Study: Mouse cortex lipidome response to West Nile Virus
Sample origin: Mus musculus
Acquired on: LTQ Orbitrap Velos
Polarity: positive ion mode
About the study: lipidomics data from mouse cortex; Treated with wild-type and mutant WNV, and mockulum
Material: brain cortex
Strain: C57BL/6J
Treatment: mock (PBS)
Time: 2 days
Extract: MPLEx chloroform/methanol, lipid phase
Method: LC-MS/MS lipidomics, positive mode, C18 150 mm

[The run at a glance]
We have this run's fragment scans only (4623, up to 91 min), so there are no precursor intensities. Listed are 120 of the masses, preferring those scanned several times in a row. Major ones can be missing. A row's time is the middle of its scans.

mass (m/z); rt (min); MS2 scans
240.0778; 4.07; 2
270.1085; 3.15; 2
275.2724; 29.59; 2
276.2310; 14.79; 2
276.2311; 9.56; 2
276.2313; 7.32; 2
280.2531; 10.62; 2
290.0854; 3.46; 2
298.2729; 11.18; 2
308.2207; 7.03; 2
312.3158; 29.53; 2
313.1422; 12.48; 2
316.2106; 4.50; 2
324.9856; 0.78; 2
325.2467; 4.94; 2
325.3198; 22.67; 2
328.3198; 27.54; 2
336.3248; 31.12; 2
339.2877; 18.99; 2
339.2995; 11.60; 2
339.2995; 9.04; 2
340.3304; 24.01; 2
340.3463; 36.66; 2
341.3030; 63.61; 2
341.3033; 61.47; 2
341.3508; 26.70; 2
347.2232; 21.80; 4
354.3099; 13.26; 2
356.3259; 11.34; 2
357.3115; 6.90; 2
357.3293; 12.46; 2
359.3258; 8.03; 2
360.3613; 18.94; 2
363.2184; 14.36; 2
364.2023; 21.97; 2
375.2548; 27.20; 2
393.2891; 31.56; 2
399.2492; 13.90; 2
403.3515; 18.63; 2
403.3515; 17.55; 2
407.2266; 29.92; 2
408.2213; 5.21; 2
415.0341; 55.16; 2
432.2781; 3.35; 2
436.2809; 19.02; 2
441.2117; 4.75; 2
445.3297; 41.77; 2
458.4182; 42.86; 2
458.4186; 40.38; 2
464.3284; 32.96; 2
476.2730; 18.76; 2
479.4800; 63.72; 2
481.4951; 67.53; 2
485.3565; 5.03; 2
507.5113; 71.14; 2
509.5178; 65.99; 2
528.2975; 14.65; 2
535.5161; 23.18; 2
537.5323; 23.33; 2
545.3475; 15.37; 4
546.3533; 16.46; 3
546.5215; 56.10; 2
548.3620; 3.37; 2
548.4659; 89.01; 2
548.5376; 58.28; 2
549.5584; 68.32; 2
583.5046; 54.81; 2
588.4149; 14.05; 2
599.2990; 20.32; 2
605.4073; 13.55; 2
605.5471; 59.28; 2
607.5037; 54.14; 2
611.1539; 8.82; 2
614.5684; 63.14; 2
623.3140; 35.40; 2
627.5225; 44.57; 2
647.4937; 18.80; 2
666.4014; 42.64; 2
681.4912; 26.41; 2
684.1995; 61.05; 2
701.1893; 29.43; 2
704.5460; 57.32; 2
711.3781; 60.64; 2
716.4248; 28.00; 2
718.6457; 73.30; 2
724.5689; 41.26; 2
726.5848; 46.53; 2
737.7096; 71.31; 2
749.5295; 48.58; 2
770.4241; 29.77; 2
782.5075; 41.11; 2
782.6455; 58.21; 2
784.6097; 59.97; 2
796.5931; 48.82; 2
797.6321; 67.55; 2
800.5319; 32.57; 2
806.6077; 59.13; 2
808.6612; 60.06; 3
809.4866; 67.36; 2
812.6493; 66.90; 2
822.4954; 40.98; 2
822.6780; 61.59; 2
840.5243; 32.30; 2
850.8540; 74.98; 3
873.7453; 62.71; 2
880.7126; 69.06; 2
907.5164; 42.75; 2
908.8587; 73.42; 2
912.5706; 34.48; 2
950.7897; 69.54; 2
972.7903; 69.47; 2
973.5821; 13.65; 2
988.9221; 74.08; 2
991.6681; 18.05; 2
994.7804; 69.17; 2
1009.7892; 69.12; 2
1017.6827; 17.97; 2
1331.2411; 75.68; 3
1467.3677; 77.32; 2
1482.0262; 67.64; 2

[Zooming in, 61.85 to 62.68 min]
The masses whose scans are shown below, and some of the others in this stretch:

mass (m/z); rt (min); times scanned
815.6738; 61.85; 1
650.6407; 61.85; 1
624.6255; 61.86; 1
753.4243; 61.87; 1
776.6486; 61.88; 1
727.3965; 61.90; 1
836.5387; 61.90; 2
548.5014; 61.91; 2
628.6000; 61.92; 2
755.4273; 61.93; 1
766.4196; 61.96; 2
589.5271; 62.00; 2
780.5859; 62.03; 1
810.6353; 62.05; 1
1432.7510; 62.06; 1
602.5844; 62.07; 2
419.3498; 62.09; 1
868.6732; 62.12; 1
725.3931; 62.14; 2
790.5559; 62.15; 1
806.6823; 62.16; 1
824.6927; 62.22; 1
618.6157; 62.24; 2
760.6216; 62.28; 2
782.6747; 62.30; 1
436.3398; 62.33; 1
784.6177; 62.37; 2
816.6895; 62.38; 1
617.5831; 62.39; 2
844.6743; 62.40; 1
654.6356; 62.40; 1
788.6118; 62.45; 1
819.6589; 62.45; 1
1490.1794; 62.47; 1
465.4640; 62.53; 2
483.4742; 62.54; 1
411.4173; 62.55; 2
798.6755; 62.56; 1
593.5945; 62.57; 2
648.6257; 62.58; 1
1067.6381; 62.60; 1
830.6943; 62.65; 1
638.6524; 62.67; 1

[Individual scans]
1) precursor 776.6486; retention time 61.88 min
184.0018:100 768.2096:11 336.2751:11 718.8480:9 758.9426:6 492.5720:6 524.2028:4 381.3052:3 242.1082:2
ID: Ion formula probably C44H91NO7P+.

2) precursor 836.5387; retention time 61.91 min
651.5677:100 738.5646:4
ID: Ion formula C46H79NO10P+; adduct and structure open. (p = 0.97) Class: Glycerophospholipids. A better scan would help confirm this.

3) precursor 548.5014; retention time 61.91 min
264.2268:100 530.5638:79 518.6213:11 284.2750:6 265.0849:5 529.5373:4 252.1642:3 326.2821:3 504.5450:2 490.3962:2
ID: Ion formula probably C35H66NO3+. A better scan would help confirm this. Much of the strong signal is not assigned to this ion.

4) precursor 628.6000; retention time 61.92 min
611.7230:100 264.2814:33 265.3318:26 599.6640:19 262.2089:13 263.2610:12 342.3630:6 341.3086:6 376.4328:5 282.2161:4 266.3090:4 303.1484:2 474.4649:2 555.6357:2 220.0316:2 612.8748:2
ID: Ion formula C42H78NO2+; adduct and structure open. A better scan would help confirm this. Much of the strong signal is not assigned to this ion.

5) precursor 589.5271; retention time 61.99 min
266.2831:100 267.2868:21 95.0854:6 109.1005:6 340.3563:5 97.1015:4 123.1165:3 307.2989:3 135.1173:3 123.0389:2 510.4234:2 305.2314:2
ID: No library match. Tentative formulas, best first: C37H69N2O3+ 0.76. Top candidate: [M+H]+ of C37H68N2O3. Under C37H69N2O3+: fragment formulas: 266.2831 C18H36N+, 95.0854 C7H11+.

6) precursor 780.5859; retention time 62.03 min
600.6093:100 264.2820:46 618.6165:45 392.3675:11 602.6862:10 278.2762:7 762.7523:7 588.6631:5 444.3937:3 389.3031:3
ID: Assigned product ions: 618.6165 C41H80NO2+, 600.6093 C41H78NO+. Probably PE 40:3, C45H84NO8P, as [M+H-H2O]+. (p = 0.71)

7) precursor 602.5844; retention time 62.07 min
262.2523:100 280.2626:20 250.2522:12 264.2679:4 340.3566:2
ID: Assigned product ions: 280.2626 C18H34NO+, 262.2523 C18H32N+, 250.2522 C17H32N+. A weak lead: Cer 40:2;O2, C40H77NO3, [M+H-H2O]+. (p = 0.67)

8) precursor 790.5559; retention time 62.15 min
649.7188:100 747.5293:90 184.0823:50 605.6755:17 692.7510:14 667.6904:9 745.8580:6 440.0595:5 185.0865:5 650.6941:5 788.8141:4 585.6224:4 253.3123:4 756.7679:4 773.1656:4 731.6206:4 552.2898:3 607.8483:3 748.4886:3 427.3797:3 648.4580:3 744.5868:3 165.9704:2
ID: Ion formula C42H81NO10P+; adduct and structure open. A better scan would help confirm this. Much of the strong signal is not assigned to this ion.

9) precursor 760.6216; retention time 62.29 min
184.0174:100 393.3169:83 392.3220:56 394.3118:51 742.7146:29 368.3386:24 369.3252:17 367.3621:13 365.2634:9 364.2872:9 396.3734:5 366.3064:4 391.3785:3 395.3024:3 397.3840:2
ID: Ion formula probably C43H87NO7P+. A better scan would help confirm this.

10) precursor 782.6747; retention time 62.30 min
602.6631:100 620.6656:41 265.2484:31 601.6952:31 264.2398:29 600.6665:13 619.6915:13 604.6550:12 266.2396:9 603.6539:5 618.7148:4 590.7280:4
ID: Ion formula probably C47H90NO7+. What was isolated is the M+2 isotope of that ion.

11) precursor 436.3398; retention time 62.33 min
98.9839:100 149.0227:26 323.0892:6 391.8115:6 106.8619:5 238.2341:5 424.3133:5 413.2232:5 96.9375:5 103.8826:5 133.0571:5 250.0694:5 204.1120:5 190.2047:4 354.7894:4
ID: Ion formula probably C26H46NO4+. Much of the strong signal is not assigned to this ion.

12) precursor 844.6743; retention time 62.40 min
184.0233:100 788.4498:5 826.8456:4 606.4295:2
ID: C48H95NO8P+; most likely C48H94NO8P as [M+H]+. No structure assigned. A better scan would help confirm this. (p = 0.75)

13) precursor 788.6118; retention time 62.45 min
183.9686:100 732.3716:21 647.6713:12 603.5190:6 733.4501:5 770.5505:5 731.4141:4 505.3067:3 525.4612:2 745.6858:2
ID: Ion formula probably C44H87NO8P+. A better scan would help confirm this. Much of the strong signal is not assigned to this ion.

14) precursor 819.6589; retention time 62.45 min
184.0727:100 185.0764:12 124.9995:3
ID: C45H92N2O8P+; most likely C45H88NO8P as [M+NH4]+. No structure assigned. (p = 0.74)

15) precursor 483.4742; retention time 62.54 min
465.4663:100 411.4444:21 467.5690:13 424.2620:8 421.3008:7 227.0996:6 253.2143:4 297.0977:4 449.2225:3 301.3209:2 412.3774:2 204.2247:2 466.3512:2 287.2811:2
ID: Ion formula probably C31H63O3+. (p = 0.76).
Possible structures for C31H62O3 [M+H]+ (probability): 0.30 Methyl 30-hydroxytriacontanoate, COC(=O)CCCCCCCCCCCCCCCCCCCCCCCCCCCCCO; 0.03 omega-hydroxyhentriacontanoic acid, O=C(O)CCCCCCCCCCCCCCCCCCCCCCCCCCCCCCO; 0.67 none of these

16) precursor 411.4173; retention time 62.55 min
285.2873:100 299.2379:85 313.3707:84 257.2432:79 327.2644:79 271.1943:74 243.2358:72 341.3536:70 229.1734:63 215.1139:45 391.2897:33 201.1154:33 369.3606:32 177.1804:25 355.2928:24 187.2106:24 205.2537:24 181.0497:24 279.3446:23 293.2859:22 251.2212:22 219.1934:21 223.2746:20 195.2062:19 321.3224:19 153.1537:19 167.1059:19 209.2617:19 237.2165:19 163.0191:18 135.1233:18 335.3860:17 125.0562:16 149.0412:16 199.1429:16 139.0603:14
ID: Ion formula probably C27H55O2+. A better scan would help confirm this. Much of the strong signal is not assigned to this ion.

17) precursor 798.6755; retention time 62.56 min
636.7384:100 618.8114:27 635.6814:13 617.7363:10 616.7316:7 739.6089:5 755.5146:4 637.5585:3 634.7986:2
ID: Ion formula C47H92NO8+; adduct and structure open. A better scan would help confirm this. Much of the strong signal is not assigned to this ion.

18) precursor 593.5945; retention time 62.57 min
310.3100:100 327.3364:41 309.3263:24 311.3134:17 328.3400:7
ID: Fragments: 327.3364 C20H43N2O+, 310.3100 C20H40NO+, 309.3263 C20H41N2+. Likely CCCCCCCCCCCCCCCCCC(=O)NCCNC(=O)CCCCCCCCCCCCCCCCC or a close isomer (C38H76N2O2, [M+H]+). (p = 0.75)

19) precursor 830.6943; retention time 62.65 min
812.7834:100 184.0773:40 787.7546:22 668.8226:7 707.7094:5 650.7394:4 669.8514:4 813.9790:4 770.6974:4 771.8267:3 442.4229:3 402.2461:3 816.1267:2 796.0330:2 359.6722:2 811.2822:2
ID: Ion formula probably C48H97NO7P+. Much of the strong signal is not assigned to this ion.

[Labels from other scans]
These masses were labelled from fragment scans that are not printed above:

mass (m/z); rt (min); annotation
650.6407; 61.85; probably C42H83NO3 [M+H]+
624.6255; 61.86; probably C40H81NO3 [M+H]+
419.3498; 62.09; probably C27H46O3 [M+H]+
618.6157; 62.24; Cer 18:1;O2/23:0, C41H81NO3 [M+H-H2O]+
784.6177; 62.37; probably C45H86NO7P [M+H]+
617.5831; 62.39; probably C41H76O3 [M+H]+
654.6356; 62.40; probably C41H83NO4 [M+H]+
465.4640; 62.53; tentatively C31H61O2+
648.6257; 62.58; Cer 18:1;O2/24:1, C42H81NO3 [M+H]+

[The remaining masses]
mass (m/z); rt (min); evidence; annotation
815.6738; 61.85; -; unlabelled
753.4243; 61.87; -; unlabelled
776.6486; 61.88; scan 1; tentatively C44H91NO7P+
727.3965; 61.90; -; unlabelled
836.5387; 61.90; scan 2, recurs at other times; probably C46H79NO10P+ (perhaps background, or a peak's tail)
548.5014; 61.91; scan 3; tentatively C35H66NO3+ (the spectrum may be mixed)
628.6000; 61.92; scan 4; probably C42H78NO2+ (the spectrum may be mixed)
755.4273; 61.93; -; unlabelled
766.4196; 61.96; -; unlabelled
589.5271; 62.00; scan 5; unlabelled
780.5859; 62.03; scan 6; likely PE 40:3, C45H84NO8P [M+H-H2O]+
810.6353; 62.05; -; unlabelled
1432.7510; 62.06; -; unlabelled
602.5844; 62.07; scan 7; tentatively Cer 40:2;O2, C40H77NO3 [M+H-H2O]+
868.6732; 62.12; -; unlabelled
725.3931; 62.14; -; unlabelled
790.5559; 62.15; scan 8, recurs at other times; probably C42H81NO10P+ (the spectrum may be mixed) (perhaps background, or a peak's tail)
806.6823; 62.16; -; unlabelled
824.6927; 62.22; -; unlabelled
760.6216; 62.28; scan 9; tentatively C43H87NO7P+
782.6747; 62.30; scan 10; perhaps an isotope peak of C47H90NO7+
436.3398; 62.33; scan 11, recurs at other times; tentatively C26H46NO4+ (the spectrum may be mixed) (perhaps background, or a peak's tail)
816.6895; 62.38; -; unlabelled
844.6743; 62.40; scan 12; probably C48H94NO8P [M+H]+
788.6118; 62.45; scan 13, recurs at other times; tentatively C44H87NO8P+ (the spectrum may be mixed) (perhaps background, or a peak's tail)
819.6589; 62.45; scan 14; probably C45H88NO8P [M+NH4]+
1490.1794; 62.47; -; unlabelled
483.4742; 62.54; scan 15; tentatively C31H63O3+
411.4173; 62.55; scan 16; tentatively C27H55O2+ (the spectrum may be mixed)
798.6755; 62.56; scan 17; probably C47H92NO8+ (the spectrum may be mixed)
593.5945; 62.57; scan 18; likely CCCCCCCCCCCCCCCCCC(=O)NCCNC(=O)CCCCCCCCCCCCCCCCC or an isomer, C38H76N2O2 [M+H]+, usually a lab contaminant
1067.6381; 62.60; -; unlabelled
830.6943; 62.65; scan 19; tentatively C48H97NO7P+ (the spectrum may be mixed)
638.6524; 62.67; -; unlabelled